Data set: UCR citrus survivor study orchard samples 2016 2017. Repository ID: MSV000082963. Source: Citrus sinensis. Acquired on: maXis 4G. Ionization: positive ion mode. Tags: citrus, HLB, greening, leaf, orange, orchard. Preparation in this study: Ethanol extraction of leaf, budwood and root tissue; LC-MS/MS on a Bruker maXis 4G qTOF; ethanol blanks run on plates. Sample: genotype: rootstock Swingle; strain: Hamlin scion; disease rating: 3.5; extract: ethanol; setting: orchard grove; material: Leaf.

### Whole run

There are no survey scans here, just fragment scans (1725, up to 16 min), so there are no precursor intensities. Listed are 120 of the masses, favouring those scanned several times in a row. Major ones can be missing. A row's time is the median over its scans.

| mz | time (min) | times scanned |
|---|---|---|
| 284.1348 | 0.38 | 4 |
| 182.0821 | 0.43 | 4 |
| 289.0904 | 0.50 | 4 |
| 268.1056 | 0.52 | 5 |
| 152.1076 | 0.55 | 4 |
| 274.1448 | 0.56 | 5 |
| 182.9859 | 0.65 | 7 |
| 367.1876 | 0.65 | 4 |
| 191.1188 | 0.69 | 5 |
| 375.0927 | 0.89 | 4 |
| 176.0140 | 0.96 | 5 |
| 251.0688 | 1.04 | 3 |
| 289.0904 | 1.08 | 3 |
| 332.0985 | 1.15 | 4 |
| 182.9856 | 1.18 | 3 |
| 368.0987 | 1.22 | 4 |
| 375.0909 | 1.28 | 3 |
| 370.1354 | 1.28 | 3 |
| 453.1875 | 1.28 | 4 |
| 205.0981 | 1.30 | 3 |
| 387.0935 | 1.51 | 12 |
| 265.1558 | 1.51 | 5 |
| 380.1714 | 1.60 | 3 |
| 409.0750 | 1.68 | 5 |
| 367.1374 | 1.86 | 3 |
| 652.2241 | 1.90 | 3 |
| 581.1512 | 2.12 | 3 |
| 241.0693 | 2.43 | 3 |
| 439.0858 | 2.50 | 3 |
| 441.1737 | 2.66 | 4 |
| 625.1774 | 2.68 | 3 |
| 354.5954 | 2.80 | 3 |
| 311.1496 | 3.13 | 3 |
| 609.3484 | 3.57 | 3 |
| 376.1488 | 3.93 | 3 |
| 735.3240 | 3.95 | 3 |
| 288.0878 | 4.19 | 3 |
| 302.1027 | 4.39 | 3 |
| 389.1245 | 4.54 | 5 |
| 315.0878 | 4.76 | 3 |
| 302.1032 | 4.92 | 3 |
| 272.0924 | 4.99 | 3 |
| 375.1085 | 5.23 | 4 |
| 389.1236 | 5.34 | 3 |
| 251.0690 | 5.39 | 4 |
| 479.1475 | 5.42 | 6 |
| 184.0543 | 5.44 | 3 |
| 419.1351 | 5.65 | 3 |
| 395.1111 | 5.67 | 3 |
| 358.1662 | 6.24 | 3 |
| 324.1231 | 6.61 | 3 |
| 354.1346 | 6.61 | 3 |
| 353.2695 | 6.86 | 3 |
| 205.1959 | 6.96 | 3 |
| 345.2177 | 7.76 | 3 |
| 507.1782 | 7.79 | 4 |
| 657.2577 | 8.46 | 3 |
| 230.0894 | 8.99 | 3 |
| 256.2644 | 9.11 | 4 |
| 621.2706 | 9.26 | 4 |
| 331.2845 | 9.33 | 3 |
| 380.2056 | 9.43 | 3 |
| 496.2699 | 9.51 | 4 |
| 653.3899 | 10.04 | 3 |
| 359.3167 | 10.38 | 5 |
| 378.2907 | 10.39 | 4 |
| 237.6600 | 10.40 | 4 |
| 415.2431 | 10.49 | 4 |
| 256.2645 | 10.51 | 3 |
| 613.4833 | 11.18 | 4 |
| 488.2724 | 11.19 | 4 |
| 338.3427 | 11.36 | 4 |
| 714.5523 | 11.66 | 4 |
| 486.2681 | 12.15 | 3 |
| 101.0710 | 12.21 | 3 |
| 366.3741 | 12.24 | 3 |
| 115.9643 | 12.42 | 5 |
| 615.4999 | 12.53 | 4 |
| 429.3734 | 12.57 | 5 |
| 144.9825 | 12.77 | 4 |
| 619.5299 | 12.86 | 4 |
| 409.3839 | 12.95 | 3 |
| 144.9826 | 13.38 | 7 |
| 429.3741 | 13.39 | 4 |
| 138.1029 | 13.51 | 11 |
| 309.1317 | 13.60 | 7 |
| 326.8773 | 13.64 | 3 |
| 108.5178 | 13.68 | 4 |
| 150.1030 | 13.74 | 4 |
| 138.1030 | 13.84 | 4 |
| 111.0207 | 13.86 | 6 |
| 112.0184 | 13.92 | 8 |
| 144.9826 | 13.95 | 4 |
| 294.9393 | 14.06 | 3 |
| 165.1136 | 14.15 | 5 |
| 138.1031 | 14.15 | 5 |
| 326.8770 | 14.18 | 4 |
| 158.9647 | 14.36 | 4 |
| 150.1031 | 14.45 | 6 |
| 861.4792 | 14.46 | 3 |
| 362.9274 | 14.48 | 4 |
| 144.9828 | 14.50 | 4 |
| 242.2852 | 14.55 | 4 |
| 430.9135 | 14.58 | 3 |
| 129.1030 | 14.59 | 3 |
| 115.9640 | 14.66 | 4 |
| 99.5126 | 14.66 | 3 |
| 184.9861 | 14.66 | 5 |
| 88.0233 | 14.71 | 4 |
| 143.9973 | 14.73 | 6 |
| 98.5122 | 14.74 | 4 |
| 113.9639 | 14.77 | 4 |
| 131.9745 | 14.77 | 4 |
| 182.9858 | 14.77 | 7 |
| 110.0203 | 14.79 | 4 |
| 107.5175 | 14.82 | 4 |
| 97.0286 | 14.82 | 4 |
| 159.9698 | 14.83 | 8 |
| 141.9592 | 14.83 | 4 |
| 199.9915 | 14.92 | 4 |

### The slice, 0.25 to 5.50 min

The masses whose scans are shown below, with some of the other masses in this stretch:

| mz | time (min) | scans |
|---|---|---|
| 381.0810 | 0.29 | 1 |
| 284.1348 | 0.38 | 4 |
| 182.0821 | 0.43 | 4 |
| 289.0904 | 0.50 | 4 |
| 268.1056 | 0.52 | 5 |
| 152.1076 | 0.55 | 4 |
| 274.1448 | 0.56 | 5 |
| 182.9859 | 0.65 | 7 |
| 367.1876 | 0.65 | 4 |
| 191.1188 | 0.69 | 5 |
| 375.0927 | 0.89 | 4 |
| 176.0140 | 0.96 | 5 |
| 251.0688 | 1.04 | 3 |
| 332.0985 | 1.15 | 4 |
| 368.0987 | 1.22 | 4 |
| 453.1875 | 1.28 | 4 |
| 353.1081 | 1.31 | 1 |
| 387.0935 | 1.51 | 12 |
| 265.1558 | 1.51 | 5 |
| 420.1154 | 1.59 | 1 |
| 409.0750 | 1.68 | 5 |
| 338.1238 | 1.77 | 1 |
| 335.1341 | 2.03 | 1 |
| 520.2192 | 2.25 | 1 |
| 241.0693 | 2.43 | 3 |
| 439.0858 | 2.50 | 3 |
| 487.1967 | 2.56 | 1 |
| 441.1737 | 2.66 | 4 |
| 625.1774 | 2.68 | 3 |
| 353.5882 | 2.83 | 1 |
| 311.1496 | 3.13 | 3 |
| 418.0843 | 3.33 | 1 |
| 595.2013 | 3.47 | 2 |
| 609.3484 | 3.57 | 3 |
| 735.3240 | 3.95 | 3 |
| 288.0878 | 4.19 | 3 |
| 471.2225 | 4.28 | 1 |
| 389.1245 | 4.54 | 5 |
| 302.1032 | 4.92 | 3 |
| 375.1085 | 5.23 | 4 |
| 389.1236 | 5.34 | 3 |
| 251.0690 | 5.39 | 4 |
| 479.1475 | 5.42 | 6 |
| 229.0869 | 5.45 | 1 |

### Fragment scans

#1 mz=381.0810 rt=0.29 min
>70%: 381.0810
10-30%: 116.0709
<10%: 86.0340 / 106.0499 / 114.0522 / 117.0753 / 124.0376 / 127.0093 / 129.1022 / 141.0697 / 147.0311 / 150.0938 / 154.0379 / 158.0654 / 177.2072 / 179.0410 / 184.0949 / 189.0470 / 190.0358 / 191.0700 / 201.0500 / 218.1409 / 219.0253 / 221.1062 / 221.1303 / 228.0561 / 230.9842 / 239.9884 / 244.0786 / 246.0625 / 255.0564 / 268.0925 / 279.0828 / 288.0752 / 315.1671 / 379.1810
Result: By mass alone: 116.0709 C5H10NO2+. Candidate ion formulas, none certain: C14H19N2NaO7P+, score 0.09.

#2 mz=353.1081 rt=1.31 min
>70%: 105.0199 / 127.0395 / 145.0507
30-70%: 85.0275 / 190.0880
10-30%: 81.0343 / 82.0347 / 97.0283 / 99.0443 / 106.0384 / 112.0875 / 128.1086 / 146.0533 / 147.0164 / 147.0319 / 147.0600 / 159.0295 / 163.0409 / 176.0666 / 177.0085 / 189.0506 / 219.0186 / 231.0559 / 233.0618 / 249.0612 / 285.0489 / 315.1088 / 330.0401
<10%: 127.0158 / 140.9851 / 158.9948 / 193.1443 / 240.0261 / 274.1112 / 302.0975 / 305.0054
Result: Best ion formula, uncertain: C13H21O11+.
Peak formulas, by exact mass:
- 249.0612: C9H13O8+
- 159.0295: C6H7O5+
- 145.0507: C6H9O4+
- 127.0395: C6H7O3+
- 105.0199: C3H5O4+
- 99.0443: C5H7O2+
- 97.0283: C5H5O2+
- 85.0275: C4H5O2+
- 81.0343: C5H5O+

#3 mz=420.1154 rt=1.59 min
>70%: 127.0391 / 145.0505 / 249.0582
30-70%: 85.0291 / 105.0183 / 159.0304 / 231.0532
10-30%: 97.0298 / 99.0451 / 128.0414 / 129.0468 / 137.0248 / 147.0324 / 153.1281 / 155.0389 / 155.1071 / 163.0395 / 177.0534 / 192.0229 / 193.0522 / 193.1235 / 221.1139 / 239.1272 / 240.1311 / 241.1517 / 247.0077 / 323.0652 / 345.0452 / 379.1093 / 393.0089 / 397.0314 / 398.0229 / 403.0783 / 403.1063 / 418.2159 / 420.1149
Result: Best ion formula, uncertain: C16H22NO12+. This scan alone may not settle the call.
Peak formulas, by exact mass:
- 420.1149: C16H22NO12+ (precursor)
- 345.0452: C13H13O11+ (loss of C3H9NO)
- 247.0077: C8H7O9+
- 239.1272: C13H19O4+
- 193.1235: C12H17O2+
- 163.0395: C9H7O3+
- 159.0304: C6H7O5+
- 155.1071: C9H15O2+
- 153.1281: C10H17O+
- 145.0505: C6H9O4+
- 137.0248: C7H5O3+
- 127.0391: C6H7O3+
- 105.0183: C3H5O4+
- 99.0451: C5H7O2+
- 97.0298: C5H5O2+
- 85.0291: C4H5O2+

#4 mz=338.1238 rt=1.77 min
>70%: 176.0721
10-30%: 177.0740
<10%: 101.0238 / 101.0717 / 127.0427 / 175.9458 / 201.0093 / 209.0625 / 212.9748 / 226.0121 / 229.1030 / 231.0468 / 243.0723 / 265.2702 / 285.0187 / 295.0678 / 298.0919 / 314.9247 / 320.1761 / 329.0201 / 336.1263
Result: Ion C16H20NO7+, likely [M+H]+ of C16H19NO7; structure open. This scan alone may not settle the call.
Peak formulas, by exact mass:
- 176.0721: C10H10NO2+
Chance of each structure for C16H19NO7 [M+H]+:
- Cn1c(=O)cc(OC2OC(CO)C(O)C(O)C2O)c2ccccc21 (in silico) 0.13
- other 0.87

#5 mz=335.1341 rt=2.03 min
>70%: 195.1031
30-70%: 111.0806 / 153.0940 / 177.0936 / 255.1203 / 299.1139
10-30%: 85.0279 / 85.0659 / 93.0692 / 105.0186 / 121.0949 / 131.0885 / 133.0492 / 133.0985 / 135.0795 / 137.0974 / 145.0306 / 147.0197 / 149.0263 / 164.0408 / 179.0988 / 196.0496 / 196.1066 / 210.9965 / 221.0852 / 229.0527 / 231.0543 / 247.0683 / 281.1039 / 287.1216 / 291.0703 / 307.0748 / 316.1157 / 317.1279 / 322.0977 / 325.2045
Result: Mass differences fit 2 H2O to 299.1139, 3 H2O to 281.1039. By mass alone: 137.0974 C9H13O+, 105.0186 C3H5O4+, 85.0659 C5H9O+.

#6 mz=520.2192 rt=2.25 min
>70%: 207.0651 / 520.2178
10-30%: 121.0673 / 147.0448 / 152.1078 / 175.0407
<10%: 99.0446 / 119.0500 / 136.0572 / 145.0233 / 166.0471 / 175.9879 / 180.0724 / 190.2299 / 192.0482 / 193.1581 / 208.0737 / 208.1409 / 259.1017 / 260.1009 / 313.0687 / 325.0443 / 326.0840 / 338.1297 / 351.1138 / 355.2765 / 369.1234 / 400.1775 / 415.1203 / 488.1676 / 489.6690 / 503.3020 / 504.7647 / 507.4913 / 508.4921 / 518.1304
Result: Ion C26H34NO10+, likely [M+H]+ of C26H33NO10; structure open. This scan alone may not settle the call.
Peak formulas, by exact mass:
- 520.2178: C26H34NO10+ (precursor)
- 400.1775: C22H26NO6+
- 313.0687: C17H13O6+
- 259.1017: C8H19O9+
- 207.0651: C11H11O4+
- 193.1581: C13H21O+
- 175.0407: C10H7O3+
- 152.1078: C9H14NO+
- 147.0448: C9H7O2+
- 119.0500: C8H7O+
- 99.0446: C5H7O2+
Chance of each structure for C26H33NO10 [M+H]+:
- CNCCc1ccc(OC2OC(COC(=O)C=Cc3cc(OC)c(O)c(OC)c3)C(O)C(O)C2O)cc1 (in silico) 0.19
- other 0.81

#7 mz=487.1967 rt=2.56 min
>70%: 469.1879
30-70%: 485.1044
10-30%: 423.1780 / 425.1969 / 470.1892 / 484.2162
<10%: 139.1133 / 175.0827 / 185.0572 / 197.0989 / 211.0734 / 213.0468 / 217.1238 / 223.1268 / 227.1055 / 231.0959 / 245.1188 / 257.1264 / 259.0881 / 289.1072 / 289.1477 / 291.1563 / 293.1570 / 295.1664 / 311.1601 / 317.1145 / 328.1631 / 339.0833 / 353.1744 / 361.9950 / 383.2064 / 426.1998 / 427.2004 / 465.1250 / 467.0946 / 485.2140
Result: Mass differences fit H2O to 469.1879. By mass alone: 139.1133 C9H15O+.

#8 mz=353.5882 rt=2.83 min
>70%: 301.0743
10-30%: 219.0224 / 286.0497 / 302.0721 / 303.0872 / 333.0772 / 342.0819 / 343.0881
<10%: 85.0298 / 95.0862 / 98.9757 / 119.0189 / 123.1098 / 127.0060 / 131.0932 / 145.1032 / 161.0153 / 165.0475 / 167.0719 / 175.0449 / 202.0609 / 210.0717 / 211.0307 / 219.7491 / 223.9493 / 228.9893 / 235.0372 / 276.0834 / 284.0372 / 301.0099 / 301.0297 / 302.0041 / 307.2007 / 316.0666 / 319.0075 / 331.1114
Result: By mass alone: 95.0862 C7H11+, 85.0298 C4H5O2+.

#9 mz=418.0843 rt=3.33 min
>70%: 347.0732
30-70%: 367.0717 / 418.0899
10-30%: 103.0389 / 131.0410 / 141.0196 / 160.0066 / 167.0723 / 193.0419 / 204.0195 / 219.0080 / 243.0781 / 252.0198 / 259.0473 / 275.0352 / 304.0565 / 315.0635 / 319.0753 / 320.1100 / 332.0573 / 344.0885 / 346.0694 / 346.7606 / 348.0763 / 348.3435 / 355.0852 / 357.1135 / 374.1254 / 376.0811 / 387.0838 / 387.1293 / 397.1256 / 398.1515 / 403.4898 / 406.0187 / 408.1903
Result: Mass differences fit H3PO4 to 320.1100. By mass alone: 103.0389 C4H7O3+.

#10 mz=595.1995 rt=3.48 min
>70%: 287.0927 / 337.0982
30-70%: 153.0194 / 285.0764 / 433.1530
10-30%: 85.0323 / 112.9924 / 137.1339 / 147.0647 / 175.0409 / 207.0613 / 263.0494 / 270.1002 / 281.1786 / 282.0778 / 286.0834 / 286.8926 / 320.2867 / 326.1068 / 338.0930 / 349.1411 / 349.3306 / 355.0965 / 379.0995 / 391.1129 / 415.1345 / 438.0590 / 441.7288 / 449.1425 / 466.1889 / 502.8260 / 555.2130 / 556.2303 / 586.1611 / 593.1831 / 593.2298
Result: Best ion formula, uncertain: C28H35O14+.
Peak formulas, by exact mass:
- 449.1425: C22H25O10+
- 433.1530: C22H25O9+
- 349.1411: C22H21O4+
- 337.0982: C9H21O13+
- 287.0927: C16H15O5+
- 285.0764: C16H13O5+
- 175.0409: C10H7O3+
- 153.0194: C7H5O4+
- 147.0647: C6H11O4+
- 137.1339: C10H17+

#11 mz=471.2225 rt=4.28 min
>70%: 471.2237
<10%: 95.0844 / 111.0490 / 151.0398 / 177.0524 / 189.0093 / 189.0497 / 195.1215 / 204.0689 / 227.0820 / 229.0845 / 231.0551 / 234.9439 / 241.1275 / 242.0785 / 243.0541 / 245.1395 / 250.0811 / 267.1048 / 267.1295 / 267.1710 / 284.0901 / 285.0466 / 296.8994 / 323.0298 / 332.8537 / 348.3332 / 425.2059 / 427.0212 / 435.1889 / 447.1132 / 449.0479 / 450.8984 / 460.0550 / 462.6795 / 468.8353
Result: Composition C21H36NaO10+; not identified further. This scan alone may not settle the call.

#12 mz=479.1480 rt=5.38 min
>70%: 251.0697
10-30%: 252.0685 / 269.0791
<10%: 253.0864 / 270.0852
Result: Composition C28H24NaO6+; not identified further. Class: Coumarins and derivatives.

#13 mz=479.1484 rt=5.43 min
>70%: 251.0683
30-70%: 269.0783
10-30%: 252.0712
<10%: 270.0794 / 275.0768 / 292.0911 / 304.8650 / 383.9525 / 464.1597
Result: Composition C28H24NaO6+; not identified further. Class: Coumarins and derivatives.
Peak formulas, by exact mass:
- 269.0783: C14H14NaO4+
- 251.0683: C14H12NaO3+

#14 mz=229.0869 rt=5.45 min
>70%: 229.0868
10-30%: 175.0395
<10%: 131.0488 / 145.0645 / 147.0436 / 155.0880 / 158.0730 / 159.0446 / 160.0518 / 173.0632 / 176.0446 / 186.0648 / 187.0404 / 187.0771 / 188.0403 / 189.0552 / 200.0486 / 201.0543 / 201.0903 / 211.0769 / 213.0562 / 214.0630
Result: Composition C14H13O3+; not identified further.
Peak formulas, by exact mass:
- 229.0868: C14H13O3+ (precursor)
- 213.0562: C13H9O3+ (loss of CH4)
- 211.0769: C14H11O2+ (loss of H2O)
- 201.0903: C13H13O2+ (loss of CO)
- 201.0543: C12H9O3+ (loss of C2H4)
- 189.0552: C11H9O3+ (loss of C3H4)
- 187.0771: C12H11O2+ (loss of C2H2O)
- 187.0404: C11H7O3+ (loss of C3H6)
- 175.0395: C10H7O3+ (loss of C4H6)
- 159.0446: C10H7O2+ (loss of C4H6O)
- 147.0436: C9H7O2+ (loss of C5H6O)
- 131.0488: C9H7O+ (loss of C5H6O2)

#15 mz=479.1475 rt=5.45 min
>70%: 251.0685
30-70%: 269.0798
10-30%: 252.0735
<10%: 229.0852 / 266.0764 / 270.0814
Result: Composition C28H24NaO6+; not identified further. Class: Coumarins and derivatives.

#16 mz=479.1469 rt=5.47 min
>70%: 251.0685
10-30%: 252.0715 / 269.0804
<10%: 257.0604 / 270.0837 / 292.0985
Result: Composition C28H24NaO6+; not identified further.
Peak formulas, by exact mass:
- 251.0685: C14H12NaO3+

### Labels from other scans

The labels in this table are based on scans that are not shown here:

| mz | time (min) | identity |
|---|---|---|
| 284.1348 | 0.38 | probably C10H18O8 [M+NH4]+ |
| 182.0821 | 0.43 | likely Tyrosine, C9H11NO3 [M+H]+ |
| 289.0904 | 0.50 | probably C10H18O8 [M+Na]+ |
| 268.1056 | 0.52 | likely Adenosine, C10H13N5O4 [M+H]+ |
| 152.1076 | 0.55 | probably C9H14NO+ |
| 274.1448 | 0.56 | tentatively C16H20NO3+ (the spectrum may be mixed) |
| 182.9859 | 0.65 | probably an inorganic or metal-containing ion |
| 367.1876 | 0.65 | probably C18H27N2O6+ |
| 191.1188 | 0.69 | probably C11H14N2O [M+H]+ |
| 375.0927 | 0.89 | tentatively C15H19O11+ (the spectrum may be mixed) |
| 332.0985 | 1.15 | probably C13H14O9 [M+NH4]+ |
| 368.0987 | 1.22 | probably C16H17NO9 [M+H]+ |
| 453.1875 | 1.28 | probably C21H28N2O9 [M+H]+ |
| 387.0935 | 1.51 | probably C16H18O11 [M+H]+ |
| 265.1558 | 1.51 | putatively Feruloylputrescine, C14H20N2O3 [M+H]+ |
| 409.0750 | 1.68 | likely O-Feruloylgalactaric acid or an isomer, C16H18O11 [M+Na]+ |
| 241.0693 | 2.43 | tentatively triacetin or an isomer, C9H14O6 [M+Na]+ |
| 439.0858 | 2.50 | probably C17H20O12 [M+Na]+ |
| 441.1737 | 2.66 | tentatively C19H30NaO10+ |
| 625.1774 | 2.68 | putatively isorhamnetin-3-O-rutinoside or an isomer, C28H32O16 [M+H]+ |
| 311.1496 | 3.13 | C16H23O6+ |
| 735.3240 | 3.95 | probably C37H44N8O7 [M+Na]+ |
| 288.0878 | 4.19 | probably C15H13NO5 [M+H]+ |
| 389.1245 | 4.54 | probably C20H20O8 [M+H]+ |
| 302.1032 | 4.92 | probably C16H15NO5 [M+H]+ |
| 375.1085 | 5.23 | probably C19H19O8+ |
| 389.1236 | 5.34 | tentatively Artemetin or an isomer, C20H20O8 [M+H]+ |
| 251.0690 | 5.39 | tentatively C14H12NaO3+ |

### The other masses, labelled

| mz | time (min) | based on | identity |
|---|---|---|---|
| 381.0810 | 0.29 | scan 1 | not assigned |
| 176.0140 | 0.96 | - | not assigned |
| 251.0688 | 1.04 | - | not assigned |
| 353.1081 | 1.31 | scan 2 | tentatively C13H21O11+ |
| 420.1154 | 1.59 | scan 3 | tentatively C16H22NO12+ |
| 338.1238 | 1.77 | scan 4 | probably C16H19NO7 [M+H]+ |
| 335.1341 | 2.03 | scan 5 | not assigned |
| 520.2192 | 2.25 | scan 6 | probably C26H33NO10 [M+H]+ |
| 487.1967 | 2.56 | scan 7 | not assigned |
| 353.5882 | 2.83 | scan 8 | not assigned |
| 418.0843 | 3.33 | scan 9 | not assigned |
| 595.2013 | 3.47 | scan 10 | tentatively C28H35O14+ |
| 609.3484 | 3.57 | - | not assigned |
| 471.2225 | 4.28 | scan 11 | probably C21H36NaO10+ |
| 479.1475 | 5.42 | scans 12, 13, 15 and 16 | C28H24NaO6+ |
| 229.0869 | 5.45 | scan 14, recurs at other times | C14H13O3+ (perhaps background, or a peak's tail) |